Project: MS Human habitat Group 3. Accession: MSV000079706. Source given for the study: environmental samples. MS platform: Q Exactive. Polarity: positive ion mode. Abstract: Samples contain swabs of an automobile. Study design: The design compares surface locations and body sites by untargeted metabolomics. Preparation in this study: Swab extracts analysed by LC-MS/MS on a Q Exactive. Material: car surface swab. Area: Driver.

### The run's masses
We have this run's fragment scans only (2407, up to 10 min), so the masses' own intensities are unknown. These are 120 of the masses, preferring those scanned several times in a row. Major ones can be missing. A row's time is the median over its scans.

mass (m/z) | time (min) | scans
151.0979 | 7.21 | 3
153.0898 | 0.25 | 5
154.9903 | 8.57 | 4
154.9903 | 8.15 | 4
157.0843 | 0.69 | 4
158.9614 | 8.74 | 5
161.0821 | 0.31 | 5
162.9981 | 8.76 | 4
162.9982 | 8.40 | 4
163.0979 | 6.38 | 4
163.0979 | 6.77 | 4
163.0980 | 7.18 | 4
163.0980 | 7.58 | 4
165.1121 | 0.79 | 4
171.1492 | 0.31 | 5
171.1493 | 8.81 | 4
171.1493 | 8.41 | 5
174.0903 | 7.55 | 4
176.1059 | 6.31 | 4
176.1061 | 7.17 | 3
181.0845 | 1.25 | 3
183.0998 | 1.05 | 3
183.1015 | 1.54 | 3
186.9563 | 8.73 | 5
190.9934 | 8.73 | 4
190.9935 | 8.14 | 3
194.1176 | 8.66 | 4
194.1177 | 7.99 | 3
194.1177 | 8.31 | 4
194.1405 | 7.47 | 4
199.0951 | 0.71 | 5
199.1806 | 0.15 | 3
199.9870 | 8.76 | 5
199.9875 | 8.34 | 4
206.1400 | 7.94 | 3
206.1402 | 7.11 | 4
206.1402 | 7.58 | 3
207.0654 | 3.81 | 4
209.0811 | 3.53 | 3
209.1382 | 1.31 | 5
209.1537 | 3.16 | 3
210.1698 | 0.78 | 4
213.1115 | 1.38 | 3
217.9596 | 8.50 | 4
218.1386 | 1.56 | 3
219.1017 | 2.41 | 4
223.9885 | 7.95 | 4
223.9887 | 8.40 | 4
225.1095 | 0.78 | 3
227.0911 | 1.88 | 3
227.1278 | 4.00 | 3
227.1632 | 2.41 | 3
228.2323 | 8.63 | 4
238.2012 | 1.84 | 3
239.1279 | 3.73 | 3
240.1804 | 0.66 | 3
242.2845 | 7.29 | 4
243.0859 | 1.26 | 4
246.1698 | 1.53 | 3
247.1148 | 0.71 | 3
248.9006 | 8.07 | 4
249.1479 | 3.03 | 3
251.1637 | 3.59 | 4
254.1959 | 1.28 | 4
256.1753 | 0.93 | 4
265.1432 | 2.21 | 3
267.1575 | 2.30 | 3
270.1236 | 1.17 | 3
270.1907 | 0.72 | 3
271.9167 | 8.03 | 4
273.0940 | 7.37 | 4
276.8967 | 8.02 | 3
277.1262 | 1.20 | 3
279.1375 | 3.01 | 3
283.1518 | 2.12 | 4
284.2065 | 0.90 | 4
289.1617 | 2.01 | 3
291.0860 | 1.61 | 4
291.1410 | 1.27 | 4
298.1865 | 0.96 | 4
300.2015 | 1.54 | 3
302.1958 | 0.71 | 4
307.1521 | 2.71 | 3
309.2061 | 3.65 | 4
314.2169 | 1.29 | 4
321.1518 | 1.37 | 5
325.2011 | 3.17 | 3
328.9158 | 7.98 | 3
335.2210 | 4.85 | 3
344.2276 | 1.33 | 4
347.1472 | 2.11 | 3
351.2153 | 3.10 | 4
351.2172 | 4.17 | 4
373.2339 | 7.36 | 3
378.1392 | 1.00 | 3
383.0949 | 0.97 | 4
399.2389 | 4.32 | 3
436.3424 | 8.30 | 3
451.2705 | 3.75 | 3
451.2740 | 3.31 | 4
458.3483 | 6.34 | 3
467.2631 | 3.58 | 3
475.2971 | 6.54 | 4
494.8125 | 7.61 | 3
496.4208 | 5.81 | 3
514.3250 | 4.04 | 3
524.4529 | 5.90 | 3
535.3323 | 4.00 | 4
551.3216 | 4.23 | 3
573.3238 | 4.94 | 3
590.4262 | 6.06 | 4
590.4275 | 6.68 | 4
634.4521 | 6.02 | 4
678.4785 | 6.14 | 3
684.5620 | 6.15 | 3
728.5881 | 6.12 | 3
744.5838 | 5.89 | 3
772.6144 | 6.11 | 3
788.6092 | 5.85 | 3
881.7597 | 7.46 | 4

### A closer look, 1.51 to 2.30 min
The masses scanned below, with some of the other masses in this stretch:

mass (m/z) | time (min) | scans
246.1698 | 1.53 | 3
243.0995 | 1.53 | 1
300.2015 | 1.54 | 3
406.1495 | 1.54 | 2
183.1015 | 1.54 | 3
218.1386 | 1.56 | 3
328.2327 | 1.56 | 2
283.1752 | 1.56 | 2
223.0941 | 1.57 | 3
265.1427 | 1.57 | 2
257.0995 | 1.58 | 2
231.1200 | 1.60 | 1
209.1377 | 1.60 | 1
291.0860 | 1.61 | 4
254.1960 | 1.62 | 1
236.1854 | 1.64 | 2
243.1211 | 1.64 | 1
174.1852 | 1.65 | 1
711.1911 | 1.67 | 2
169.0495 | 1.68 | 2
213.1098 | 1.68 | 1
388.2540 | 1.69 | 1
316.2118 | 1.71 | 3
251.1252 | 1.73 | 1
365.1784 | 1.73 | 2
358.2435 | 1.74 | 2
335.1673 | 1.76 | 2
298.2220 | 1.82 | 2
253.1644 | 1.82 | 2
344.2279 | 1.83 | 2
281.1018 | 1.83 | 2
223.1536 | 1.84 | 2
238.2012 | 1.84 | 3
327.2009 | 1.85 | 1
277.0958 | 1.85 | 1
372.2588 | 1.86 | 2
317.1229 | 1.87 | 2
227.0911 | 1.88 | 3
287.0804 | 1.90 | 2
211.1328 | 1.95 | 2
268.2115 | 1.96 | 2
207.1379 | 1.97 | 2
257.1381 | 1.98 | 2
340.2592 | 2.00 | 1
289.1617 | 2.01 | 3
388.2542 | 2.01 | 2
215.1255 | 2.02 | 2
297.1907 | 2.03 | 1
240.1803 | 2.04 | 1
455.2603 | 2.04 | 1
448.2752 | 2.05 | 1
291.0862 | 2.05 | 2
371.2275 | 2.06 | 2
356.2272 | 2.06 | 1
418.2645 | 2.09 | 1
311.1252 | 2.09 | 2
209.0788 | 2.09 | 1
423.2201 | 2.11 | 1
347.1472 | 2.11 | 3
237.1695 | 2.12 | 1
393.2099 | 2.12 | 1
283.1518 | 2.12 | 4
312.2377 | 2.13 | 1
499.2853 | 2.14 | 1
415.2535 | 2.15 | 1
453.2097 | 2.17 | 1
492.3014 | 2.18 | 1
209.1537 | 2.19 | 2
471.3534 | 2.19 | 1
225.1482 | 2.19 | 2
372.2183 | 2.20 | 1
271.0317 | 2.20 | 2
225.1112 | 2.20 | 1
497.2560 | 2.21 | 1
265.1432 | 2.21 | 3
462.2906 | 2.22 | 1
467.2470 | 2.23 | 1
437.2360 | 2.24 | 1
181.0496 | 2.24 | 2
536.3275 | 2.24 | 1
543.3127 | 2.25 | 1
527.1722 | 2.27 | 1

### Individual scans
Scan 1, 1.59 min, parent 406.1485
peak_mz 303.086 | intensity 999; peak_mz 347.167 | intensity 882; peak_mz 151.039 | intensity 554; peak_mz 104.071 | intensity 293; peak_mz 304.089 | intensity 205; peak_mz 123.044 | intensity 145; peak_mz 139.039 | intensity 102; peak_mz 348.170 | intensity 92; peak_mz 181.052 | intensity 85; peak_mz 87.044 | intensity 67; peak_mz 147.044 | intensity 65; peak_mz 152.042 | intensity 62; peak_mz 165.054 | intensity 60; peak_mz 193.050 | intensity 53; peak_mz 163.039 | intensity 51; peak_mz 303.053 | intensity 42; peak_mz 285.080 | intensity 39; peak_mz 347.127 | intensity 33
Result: Peaks explained: 303.086 C16H15O6+, 151.039 C8H7O3+, 139.039 C7H7O3+, 123.044 C7H7O2+, 104.071 C4H10NO2+, 87.044 C4H7O2+. Likely formula C20H23NO8 ([M+H]+, ion C20H24NO8+). Confidence 0.75.
Chance of each structure for C20H23NO8 [M+H]+:
  O=C(O)CCCNCc1c(O)cc(O)c2c1OC(c1ccc(O)c(O)c1)C(O)C2 (in silico): 14%
  none of these: 86%

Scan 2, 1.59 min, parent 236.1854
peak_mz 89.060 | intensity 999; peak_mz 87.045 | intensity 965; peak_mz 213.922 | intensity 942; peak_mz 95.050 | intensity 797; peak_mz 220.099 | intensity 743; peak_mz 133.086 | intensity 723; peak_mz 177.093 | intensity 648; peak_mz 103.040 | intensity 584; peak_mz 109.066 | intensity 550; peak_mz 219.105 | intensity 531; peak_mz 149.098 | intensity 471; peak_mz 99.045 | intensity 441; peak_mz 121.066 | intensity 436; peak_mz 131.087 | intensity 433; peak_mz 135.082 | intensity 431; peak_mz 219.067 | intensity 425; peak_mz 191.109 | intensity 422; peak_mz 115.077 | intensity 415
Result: Tentative composition C11H26NO4+.

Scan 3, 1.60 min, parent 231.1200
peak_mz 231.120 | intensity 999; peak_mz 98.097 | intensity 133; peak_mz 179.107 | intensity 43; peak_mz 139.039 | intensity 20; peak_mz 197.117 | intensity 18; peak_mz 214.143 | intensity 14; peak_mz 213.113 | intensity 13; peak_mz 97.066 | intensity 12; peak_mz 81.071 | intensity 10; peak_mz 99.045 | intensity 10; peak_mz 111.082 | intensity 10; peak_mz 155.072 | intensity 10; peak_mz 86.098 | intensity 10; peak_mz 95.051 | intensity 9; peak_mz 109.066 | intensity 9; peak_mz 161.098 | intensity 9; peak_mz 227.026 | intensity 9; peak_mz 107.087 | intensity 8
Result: Ion formula C9H20NaO5+; adduct and structure open. This ion alone may not settle the call.

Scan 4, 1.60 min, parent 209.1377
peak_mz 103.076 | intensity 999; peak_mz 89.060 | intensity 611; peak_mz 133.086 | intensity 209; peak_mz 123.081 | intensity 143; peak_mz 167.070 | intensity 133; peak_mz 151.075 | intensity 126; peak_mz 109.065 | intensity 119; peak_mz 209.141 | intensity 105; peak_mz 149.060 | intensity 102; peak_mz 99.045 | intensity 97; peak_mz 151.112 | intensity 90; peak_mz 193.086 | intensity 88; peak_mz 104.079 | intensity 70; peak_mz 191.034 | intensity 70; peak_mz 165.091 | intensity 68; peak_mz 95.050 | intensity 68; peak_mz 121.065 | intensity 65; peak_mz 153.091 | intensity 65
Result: Tentatively COCCOCCOCCOCCO (C9H20O5, [M+H]+). Confidence 0.54.
Chance of each structure for C9H20O5 [M+H]+:
  COCCOCCOCCOCCO: 54%
  none of these: 46%

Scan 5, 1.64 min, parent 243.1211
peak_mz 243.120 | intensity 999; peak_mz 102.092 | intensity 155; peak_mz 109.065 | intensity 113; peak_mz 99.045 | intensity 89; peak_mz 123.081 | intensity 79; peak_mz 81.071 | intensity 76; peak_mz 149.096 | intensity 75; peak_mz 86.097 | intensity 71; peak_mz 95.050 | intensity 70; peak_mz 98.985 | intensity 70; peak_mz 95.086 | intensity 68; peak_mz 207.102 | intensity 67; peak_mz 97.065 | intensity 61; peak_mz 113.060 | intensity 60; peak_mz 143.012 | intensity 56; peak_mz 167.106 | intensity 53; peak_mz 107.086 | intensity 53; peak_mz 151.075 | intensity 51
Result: Precursor loses 2 H2O to 207.102. Fragments with one fitting formula: 149.096 C10H13O+, 123.081 C8H11O+, 109.065 C7H9O+, 102.092 C5H12NO+, 81.071 C6H9+.

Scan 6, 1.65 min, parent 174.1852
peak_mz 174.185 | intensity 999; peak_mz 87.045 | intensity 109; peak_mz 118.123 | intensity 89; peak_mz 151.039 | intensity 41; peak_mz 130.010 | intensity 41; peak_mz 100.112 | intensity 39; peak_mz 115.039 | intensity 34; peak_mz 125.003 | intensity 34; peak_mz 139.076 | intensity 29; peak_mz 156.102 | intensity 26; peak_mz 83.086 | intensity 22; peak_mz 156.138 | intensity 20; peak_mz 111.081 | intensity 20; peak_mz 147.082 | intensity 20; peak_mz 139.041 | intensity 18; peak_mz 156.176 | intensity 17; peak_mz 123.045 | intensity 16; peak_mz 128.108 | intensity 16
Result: Assigned ions: 118.123 C6H16NO+, 100.112 C6H14N+, 83.086 C6H11+. Likely formula C10H23NO ([M+H]+, ion C10H24NO+).

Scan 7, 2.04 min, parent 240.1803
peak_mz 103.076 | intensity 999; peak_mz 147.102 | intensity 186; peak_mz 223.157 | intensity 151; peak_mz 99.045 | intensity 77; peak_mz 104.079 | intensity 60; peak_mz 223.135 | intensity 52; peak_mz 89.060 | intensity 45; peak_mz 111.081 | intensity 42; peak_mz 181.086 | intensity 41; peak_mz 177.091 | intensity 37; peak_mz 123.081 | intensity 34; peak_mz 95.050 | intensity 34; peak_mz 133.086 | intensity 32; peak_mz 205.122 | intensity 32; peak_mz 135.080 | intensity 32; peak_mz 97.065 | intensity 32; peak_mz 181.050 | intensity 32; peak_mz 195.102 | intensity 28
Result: Peaks explained: 147.102 C7H15O3+, 103.076 C5H11O2+. Likely Tetraglyme, COCCOCCOCCOCCOC (C10H22O5, [M+NH4]+). Confidence 0.87. Likely class: Organooxygen compounds.
Chance of each structure for C10H22O5 [M+NH4]+:
  Tetraglyme, COCCOCCOCCOCCOC: 87%
  none of these: 13%

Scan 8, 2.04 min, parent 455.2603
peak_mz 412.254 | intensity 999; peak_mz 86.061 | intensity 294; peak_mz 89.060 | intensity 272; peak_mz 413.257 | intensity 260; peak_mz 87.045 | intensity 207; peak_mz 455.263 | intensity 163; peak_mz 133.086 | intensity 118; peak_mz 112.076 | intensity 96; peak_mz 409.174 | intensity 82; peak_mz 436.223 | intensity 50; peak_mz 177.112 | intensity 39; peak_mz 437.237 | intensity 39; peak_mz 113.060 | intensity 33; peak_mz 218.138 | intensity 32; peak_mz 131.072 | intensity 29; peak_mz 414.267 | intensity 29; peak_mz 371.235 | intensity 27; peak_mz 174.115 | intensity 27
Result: Tentative formulas, best first: C19H39N2O10+ 0.35. Precursor loses HNCO to 412.254. Fragments with one fitting formula: 133.086 C6H13O3+, 112.076 C6H10NO+, 89.060 C4H9O2+, 87.045 C4H7O2+, 86.061 C4H8NO+.

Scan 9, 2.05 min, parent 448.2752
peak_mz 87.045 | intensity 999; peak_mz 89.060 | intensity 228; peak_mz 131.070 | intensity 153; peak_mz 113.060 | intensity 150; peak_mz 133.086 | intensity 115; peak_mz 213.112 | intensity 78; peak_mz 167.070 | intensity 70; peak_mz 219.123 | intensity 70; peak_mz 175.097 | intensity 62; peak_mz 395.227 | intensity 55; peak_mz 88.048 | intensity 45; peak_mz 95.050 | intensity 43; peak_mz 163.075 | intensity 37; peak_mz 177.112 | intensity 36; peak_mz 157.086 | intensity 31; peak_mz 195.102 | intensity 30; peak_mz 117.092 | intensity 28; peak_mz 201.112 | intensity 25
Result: Fragments: 89.060 C4H9O2+, 87.045 C4H7O2+. Tentative composition C18H42NO11+. Confidence 0.66.

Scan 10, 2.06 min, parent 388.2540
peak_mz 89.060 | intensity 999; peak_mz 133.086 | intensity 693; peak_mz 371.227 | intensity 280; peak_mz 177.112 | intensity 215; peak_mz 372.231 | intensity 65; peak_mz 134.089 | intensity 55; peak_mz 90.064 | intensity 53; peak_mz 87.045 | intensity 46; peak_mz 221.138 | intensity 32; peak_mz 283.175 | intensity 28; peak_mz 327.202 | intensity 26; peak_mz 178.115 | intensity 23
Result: Peaks explained: 371.227 C16H35O9+, 177.112 C8H17O4+, 133.086 C6H13O3+, 89.060 C4H9O2+, 87.045 C4H7O2+. Octaethylene glycol, OCCOCCOCCOCCOCCOCCOCCOCCO; C16H34O9, [M+NH4]+. No standard was run. Confidence 0.90. Likely class: Organooxygen compounds.
Chance of each structure for C16H34O9 [M+NH4]+:
  Octaethylene glycol, OCCOCCOCCOCCOCCOCCOCCOCCO: 90%
  none of these: 10%

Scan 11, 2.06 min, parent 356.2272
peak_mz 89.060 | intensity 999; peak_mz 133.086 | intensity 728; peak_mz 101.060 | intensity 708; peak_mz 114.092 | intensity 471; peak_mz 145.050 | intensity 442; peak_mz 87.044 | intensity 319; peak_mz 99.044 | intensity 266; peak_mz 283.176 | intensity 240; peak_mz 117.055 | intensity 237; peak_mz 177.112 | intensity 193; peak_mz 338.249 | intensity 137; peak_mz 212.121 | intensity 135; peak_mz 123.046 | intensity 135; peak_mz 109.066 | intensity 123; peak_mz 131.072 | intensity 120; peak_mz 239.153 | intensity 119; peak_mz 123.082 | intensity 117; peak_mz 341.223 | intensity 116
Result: Peaks explained: 145.050 C6H9O4+, 133.086 C6H13O3+, 101.060 C5H9O2+, 89.060 C4H9O2+. Tentative composition C15H34NO8+. Confidence 0.81.

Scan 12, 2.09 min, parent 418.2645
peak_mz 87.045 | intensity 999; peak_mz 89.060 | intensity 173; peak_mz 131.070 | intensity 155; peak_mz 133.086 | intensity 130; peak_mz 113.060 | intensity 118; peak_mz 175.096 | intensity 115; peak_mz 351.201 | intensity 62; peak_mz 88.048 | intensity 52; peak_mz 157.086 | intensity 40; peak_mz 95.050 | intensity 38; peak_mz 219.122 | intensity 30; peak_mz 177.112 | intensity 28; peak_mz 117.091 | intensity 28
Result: Peaks explained: 175.096 C8H15O4+, 133.086 C6H13O3+, 131.070 C6H11O3+, 113.060 C6H9O2+, 89.060 C4H9O2+, 87.045 C4H7O2+. [M+NH4]+ of C17H36O10; a weak lead is COC(O)COCCOCCOCCOCCOCCOCCOCCO or something close to it. Confidence 0.51.
Chance of each structure for C17H36O10 [M+NH4]+:
  COC(O)COCCOCCOCCOCCOCCOCCOCCO: 17%
  none of these: 83%

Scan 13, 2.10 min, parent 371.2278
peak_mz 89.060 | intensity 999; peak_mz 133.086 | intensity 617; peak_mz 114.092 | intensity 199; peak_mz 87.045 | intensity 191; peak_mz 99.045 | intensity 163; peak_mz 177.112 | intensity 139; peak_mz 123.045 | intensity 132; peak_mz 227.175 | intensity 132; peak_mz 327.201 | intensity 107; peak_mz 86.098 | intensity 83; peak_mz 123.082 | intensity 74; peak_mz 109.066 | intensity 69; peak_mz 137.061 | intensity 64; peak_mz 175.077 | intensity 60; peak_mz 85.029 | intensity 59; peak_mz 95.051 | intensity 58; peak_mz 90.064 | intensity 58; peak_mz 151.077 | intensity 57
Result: Elutes with scan 10, and together they fit one molecule, C16H34O9, as [M+NH4]+ there and [M+H]+ here. Fragments: 133.086 C6H13O3+, 89.060 C4H9O2+, 87.045 C4H7O2+. Likely Octaethylene glycol, OCCOCCOCCOCCOCCOCCOCCOCCO (C16H34O9, [M+H]+). Confidence 0.81. Likely class: Organooxygen compounds.
Chance of each structure for C16H34O9 [M+H]+:
  Octaethylene glycol, OCCOCCOCCOCCOCCOCCOCCOCCO: 81%
  none of these: 19%

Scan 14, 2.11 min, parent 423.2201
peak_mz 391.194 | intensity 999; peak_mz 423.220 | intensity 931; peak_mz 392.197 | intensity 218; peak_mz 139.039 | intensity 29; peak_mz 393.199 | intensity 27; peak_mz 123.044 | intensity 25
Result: Appears at about the same time as scan 12, and together they fit one molecule, C17H36O10, as [M+NH4]+ there and [M+Na]+ here. That would make the ion C17H36NaO10+.

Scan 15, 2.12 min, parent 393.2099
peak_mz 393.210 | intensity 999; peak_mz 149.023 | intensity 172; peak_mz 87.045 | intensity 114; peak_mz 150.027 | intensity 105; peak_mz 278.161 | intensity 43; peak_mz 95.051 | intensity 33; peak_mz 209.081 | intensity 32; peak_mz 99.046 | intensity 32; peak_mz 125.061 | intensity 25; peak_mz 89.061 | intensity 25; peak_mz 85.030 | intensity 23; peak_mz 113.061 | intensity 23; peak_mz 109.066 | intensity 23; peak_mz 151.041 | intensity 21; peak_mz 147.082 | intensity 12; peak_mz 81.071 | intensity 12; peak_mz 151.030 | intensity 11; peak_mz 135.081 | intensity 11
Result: Tentative composition C16H34NaO9+. This ion alone may not settle the call.

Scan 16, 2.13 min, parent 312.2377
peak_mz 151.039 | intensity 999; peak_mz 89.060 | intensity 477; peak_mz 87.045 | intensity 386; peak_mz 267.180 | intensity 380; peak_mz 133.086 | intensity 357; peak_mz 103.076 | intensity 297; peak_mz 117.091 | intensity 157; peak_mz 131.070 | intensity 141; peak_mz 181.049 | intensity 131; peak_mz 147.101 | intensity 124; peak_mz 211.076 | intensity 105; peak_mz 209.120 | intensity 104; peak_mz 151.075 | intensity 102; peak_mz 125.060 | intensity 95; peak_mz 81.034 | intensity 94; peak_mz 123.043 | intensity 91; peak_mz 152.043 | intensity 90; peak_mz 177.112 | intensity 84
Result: Assigned product ions: 267.180 C12H27O6+, 133.086 C6H13O3+, 89.060 C4H9O2+, 87.045 C4H7O2+. Likely formula C14H30O6 ([M+NH4]+, ion C14H34NO6+). Confidence 0.81.

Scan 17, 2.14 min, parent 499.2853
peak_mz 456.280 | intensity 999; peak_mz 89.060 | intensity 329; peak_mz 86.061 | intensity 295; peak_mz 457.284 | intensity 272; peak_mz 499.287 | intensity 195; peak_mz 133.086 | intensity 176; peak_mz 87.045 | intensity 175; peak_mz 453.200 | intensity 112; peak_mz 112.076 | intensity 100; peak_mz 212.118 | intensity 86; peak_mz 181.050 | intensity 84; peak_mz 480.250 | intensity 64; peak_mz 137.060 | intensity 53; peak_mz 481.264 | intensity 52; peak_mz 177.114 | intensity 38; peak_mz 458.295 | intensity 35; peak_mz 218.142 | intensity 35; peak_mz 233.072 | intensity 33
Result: Precursor loses HNCO to 456.280. Fragments with one fitting formula: 133.086 C6H13O3+, 112.076 C6H10NO+, 89.060 C4H9O2+, 87.045 C4H7O2+, 86.061 C4H8NO+.

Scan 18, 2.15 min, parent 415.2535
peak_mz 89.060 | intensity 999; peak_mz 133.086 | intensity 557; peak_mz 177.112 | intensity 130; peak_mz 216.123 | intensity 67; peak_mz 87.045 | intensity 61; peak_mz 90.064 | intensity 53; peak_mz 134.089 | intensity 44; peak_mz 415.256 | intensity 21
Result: Fragments: 177.112 C8H17O4+, 133.086 C6H13O3+, 89.060 C4H9O2+, 87.045 C4H7O2+. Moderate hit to Nonaethylene glycol, OCCOCCOCCOCCOCCOCCOCCOCCOCCO; C18H38O10 as [M+H]+. The formula is firmer than the structure. (Organooxygen compounds)

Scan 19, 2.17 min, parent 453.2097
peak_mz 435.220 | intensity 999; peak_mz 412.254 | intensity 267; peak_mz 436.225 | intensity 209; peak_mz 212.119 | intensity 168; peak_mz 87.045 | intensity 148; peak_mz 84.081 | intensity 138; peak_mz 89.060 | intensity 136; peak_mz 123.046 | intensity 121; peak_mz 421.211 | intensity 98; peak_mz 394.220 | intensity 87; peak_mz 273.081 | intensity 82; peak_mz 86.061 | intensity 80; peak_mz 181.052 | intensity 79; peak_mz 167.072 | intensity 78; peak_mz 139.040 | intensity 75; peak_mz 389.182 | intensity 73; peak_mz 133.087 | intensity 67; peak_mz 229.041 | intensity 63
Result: Elutes with scan 18, and the two masses fit one molecule, C18H38O10, as [M+H]+ there and [M+K]+ here. From this scan alone: Fragments with one fitting formula: 89.060 C4H9O2+, 87.045 C4H7O2+, 84.081 C5H10N+.

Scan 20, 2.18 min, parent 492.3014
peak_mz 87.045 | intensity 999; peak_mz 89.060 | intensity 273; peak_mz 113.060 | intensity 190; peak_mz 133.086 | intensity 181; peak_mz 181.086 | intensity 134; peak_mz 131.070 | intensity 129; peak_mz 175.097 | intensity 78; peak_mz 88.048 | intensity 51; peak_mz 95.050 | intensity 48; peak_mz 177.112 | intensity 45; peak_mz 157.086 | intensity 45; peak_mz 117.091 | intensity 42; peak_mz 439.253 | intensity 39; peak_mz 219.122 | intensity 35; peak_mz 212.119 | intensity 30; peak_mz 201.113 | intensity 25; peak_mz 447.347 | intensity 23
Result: Assigned product ions: 133.086 C6H13O3+, 113.060 C6H9O2+, 89.060 C4H9O2+, 87.045 C4H7O2+. [M+NH4]+ of C20H42O12; a weak lead is OCCOCCOCCOCCOCCOOCCOCCOCCOCCOCCO or something close to it. Confidence 0.52. Likely class: Organooxygen compounds.
Chance of each structure for C20H42O12 [M+NH4]+:
  OCCOCCOCCOCCOCCOOCCOCCOCCOCCOCCO: 20%
  none of these: 80%

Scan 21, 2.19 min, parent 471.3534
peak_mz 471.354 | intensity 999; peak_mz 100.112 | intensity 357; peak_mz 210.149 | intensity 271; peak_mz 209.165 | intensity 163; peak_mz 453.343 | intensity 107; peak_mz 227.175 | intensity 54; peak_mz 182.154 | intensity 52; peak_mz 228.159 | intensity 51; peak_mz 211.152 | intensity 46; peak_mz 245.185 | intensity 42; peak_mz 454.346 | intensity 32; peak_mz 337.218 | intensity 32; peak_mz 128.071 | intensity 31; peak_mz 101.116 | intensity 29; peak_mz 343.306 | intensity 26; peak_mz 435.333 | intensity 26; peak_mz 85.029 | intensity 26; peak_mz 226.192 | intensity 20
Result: Fragments: 453.343 C24H45N4O4+, 210.149 C12H20NO2+, 209.165 C12H21N2O+, 100.112 C6H14N+. [M+H]+ of C24H46N4O5; a weak lead is NCCCCCCNC(=O)CCCCC(=O)NCCCCCCNC(=O)CCCCC(=O)O or something close to it. Confidence 0.52.
Chance of each structure for C24H46N4O5 [M+H]+:
  NCCCCCCNC(=O)CCCCC(=O)NCCCCCCNC(=O)CCCCC(=O)O: 40%
  none of these: 60%

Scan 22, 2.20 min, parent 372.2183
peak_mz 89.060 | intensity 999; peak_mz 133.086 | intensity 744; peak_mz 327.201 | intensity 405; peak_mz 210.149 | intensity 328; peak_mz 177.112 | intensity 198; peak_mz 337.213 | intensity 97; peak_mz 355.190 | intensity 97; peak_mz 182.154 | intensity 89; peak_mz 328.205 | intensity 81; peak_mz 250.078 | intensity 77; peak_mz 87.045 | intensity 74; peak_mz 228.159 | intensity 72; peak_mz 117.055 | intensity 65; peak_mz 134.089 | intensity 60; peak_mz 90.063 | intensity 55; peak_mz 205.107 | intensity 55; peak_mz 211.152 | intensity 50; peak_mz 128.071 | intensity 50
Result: Fragments with one fitting formula: 133.086 C6H13O3+, 117.055 C5H9O3+, 89.060 C4H9O2+, 87.045 C4H7O2+.

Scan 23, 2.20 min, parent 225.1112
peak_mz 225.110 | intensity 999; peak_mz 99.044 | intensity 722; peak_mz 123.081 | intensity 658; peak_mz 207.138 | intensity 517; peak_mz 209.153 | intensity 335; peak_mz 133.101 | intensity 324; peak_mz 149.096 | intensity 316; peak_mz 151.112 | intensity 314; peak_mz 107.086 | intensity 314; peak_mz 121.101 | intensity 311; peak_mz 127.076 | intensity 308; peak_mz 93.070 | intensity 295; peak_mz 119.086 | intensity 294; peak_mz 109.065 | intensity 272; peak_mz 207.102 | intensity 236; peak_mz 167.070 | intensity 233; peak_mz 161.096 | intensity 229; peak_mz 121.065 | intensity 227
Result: Precursor loses H2O to 207.102, CH2O2 + H2O to 161.096, C2H2O3 to 151.112. Fragments with one fitting formula: 151.112 C10H15O+, 149.096 C10H13O+, 133.101 C10H13+, 123.081 C8H11O+, 99.044 C5H7O2+.

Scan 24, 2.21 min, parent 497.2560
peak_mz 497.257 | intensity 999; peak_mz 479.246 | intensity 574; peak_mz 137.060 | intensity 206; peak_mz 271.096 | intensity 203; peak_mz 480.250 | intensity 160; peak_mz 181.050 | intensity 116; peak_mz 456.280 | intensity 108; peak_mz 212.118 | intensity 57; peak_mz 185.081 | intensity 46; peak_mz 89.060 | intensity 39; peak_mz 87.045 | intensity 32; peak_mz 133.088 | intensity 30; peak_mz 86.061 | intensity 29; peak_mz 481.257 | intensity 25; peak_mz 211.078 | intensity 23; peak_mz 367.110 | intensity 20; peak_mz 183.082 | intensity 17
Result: Elutes with scan 20, and together they fit one molecule, C20H42O12, as [M+NH4]+ there and [M+Na]+ here. [M+Na]+ of C20H42O12; a weak lead is OCCOCCOCCOCCOCCOOCCOCCOCCOCCOCCO or something close to it. Confidence 0.52. Likely class: Organooxygen compounds. This ion alone may not settle the call.

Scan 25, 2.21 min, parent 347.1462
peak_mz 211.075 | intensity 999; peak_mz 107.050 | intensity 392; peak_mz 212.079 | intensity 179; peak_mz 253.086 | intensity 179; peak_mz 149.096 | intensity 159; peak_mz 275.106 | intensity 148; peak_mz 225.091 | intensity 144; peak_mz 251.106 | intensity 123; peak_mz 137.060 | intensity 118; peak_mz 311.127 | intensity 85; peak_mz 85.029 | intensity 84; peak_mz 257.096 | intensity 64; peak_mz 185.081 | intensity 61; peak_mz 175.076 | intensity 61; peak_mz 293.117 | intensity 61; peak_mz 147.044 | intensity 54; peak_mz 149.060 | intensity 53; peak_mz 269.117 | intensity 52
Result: Tentative composition C17H24NaO6+. This ion alone may not settle the call. Confidence 0.63.

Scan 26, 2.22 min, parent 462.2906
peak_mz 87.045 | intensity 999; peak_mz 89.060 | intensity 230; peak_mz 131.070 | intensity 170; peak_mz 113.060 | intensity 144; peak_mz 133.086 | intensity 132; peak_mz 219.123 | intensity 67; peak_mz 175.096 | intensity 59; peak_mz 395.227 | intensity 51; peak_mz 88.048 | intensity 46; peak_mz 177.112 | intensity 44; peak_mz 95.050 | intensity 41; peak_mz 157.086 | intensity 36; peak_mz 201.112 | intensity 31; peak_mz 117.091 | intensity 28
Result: Assigned product ions: 131.070 C6H11O3+, 89.060 C4H9O2+, 87.045 C4H7O2+. Likely formula C19H40O11 ([M+NH4]+, ion C19H44NO11+). Confidence 0.75. Likely class: Organooxygen compounds.
Chance of each structure for C19H40O11 [M+NH4]+:
  COC(O)COCCOCCOCCOCCOCCOCCOCCOCCO: 18%
  OCCOCCOCCOCCOCCOCCOCCOCCOCCOCO: 5%
  none of these: 77%

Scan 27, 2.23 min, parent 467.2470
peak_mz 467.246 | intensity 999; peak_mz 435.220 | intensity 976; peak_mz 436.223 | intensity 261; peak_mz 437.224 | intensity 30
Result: Elutes with scan 26, and the two masses fit one molecule, C19H40O11, as [M+NH4]+ there and [M+Na]+ here. That would make the ion C19H40NaO11+.

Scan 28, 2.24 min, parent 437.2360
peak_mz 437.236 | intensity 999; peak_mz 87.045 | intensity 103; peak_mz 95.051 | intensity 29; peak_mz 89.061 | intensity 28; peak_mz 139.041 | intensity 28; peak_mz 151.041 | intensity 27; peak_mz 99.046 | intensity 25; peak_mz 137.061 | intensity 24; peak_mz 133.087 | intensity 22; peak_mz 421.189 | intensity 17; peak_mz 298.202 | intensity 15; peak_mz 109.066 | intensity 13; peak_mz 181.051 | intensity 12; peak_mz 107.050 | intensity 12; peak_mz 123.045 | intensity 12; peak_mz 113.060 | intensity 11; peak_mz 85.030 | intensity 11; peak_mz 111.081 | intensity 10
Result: Ion formula C18H38NaO10+; adduct and structure open. This ion alone may not settle the call.

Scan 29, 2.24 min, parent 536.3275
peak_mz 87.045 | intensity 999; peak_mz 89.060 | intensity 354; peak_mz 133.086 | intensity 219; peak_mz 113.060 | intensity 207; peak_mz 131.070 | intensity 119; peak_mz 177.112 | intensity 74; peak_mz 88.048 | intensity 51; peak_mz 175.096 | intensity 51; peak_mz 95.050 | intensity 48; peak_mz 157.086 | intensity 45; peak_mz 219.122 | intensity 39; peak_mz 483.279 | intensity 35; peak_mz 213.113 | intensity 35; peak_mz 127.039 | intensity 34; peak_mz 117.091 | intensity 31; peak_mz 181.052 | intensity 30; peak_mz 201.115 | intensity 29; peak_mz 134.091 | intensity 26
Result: Fragment formulas: 89.060 C4H9O2+, 87.045 C4H7O2+. Likely formula C22H46O13 ([M+NH4]+, ion C22H50NO13+). Confidence 0.83.

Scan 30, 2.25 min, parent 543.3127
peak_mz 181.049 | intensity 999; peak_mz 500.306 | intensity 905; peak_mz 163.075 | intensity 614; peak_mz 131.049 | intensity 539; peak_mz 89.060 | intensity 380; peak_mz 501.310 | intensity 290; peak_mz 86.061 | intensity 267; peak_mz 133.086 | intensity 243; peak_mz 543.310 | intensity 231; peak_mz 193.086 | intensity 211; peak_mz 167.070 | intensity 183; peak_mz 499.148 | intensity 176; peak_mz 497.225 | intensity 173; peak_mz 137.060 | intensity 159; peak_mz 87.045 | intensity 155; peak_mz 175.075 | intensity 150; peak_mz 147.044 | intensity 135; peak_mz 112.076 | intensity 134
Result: Precursor loses HNCO to 500.306. Fragments with one fitting formula: 133.086 C6H13O3+, 112.076 C6H10NO+, 89.060 C4H9O2+, 87.045 C4H7O2+, 86.061 C4H8NO+.

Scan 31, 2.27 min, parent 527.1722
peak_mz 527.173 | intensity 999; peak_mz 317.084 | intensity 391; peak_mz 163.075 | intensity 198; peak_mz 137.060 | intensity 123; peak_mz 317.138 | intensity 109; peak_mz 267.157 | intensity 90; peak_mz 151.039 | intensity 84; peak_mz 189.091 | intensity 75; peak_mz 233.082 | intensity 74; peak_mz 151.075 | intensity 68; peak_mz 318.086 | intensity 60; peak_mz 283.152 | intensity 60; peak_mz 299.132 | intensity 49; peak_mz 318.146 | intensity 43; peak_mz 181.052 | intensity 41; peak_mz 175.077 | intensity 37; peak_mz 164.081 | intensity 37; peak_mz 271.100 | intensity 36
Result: Likely formula C22H32O13 ([M+Na]+, ion C22H32NaO13+). This scan alone may not settle the call. Confidence 0.87.
Chance of each structure for C22H32O13 [M+Na]+:
  COc1cc(C=CCO)cc(OC)c1OC1OC(COC2OCC(O)(CO)C2O)C(O)C(O)C1O: 14%
  none of these: 86%

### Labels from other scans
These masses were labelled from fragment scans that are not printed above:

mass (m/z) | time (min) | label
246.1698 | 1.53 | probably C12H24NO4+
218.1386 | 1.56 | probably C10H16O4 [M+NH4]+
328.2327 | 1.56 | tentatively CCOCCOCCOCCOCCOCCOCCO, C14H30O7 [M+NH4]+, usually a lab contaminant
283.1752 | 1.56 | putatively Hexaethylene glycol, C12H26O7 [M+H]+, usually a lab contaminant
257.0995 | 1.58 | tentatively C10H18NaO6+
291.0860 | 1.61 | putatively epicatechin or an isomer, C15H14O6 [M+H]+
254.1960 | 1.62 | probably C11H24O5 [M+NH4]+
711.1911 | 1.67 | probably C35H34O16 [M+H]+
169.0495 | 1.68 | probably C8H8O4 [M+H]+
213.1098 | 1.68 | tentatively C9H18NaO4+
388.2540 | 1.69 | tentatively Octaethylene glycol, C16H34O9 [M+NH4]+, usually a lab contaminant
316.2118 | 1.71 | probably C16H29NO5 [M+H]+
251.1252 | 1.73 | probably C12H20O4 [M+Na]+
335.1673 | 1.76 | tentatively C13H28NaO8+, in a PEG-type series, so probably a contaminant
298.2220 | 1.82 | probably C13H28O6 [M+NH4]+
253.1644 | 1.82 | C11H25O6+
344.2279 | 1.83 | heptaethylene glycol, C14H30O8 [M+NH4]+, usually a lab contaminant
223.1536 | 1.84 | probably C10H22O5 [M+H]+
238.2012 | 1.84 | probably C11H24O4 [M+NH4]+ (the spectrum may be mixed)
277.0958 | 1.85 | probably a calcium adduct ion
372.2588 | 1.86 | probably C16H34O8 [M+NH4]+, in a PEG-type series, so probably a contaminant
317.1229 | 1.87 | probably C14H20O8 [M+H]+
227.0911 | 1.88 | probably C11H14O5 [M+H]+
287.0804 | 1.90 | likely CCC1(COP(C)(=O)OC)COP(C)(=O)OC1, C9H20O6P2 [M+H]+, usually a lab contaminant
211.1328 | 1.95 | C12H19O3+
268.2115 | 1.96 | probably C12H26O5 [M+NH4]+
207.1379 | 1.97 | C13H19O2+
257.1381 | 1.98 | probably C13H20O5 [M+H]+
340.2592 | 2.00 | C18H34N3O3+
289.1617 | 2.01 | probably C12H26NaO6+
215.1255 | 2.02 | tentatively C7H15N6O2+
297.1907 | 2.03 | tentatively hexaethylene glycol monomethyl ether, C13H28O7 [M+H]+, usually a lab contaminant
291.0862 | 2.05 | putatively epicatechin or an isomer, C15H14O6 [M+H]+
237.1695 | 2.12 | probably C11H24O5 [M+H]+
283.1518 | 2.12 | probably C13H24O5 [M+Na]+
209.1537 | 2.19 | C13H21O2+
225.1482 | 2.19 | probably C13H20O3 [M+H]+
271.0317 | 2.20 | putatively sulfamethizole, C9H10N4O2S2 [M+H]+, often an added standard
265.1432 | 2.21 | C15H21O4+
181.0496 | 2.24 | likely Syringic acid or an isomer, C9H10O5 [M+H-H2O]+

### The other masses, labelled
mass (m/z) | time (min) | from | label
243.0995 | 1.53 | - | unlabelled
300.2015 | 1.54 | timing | probably [M+NH4]+ of the molecule that gives 283.1752 (putatively Hexaethylene glycol), usually a lab contaminant
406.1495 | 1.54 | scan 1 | probably C20H23NO8 [M+H]+
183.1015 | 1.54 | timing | probably [M+H-H2O]+ of the molecule that gives 218.1386 (C10H16O4)
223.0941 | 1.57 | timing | probably [M+Na]+ of the molecule that gives 218.1386 (C10H16O4)
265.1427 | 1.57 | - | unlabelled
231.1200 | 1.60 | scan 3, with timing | probably [M+Na]+ of the molecule that gives 209.1377 (tentatively COCCOCCOCCOCCO), usually a lab contaminant
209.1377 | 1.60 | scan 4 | tentatively COCCOCCOCCOCCO, C9H20O5 [M+H]+, usually a lab contaminant
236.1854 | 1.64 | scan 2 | tentatively C11H26NO4+
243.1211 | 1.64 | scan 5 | unlabelled
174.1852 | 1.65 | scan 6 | probably C10H23NO [M+H]+
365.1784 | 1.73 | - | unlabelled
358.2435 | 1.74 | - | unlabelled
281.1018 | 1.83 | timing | probably [M+H-2H2O]+ of the molecule that gives 317.1229 (C14H20O8)
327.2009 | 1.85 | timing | probably [M+H]+ of the molecule that gives 344.2279 (heptaethylene glycol), usually a lab contaminant
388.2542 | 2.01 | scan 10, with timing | probably [M+NH4]+ of the molecule that gives 371.2275 (likely Octaethylene glycol), usually a lab contaminant
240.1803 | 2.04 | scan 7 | likely Tetraglyme, C10H22O5 [M+NH4]+, usually a lab contaminant
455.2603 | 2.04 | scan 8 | unlabelled
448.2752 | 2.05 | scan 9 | tentatively C18H42NO11+
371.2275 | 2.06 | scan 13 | likely Octaethylene glycol, C16H34O9 [M+H]+, usually a lab contaminant
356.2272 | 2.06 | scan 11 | tentatively C15H34NO8+
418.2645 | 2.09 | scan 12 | tentatively COC(O)COCCOCCOCCOCCOCCOCCOCCO or an isomer, C17H36O10 [M+NH4]+, usually a lab contaminant
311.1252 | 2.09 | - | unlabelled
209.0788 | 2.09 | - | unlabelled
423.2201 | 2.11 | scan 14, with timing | probably [M+Na]+ of the molecule that gives 418.2645 (tentatively COC(O)COCCOCCOCCOCCOCCOCCOCCO or an isomer), usually a lab contaminant
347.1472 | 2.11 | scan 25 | tentatively C17H24NaO6+
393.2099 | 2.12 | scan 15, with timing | probably [M+Na]+ of the molecule that gives 371.2275 (likely Octaethylene glycol), usually a lab contaminant
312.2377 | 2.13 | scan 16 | probably C14H30O6 [M+NH4]+
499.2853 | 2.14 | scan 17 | unlabelled
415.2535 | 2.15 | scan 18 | tentatively Nonaethylene glycol or an isomer, C18H38O10 [M+H]+, usually a lab contaminant
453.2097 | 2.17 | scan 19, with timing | probably [M+K]+ of the molecule that gives 415.2535 (tentatively Nonaethylene glycol or an isomer), usually a lab contaminant
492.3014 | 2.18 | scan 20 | tentatively OCCOCCOCCOCCOCCOOCCOCCOCCOCCOCCO or an isomer, C20H42O12 [M+NH4]+, usually a lab contaminant
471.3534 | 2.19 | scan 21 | tentatively NCCCCCCNC(=O)CCCCC(=O)NCCCCCCNC(=O)CCCCC(=O)O or an isomer, C24H46N4O5 [M+H]+, usually a lab contaminant
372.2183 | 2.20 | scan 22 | unlabelled
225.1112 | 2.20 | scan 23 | unlabelled
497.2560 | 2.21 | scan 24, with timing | probably [M+Na]+ of the molecule that gives 492.3014 (tentatively OCCOCCOCCOCCOCCOOCCOCCOCCOCCOCCO or an isomer), usually a lab contaminant
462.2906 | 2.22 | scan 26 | probably C19H40O11 [M+NH4]+
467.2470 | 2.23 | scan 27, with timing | probably [M+Na]+ of the molecule that gives 462.2906 (C19H40O11)
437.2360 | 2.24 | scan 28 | probably C18H38NaO10+
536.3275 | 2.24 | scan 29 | probably C22H46O13 [M+NH4]+
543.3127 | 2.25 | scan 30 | unlabelled
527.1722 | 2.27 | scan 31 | probably C22H32O13 [M+Na]+

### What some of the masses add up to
- At 1.56 min, 3 masses probably come from one molecule, C10H16O4: 218.1386 [M+NH4]+, 223.0941 [M+Na]+ and 183.1015 [M+H-H2O]+.
- At 1.56 min, 2 masses probably come from one molecule, putatively Hexaethylene glycol (C12H26O7), usually a lab contaminant: 283.1752 [M+H]+ and 300.2015 [M+NH4]+.
- At 1.60 min, 2 masses probably come from one molecule, tentatively COCCOCCOCCOCCO (C9H20O5), usually a lab contaminant: 209.1377 [M+H]+ and 231.1200 [M+Na]+.
- At 1.83 min, 2 masses probably come from one molecule, heptaethylene glycol (C14H30O8), usually a lab contaminant: 344.2279 [M+NH4]+ and 327.2009 [M+H]+.
- At 1.87 min, 2 masses probably come from one molecule, C14H20O8: 317.1229 [M+H]+ and 281.1018 [M+H-2H2O]+.
- At 2.06 min, 3 masses probably come from one molecule, likely Octaethylene glycol (C16H34O9), usually a lab contaminant: 371.2275 [M+H]+, 393.2099 [M+Na]+ and 388.2542 [M+NH4]+.
- At 2.09 min, 2 masses probably come from one molecule, tentatively COC(O)COCCOCCOCCOCCOCCOCCOCCO or an isomer (C17H36O10), usually a lab contaminant: 418.2645 [M+NH4]+ and 423.2201 [M+Na]+.
- At 2.15 min, 2 masses probably come from one molecule, tentatively Nonaethylene glycol or an isomer (C18H38O10), usually a lab contaminant: 415.2535 [M+H]+ and 453.2097 [M+K]+.
- At 2.18 min, 2 masses probably come from one molecule, tentatively OCCOCCOCCOCCOCCOOCCOCCOCCOCCOCCO or an isomer (C20H42O12), usually a lab contaminant: 492.3014 [M+NH4]+ and 497.2560 [M+Na]+.
- At 2.22 min, 2 masses probably come from one molecule, C19H40O11: 462.2906 [M+NH4]+ and 467.2470 [M+Na]+.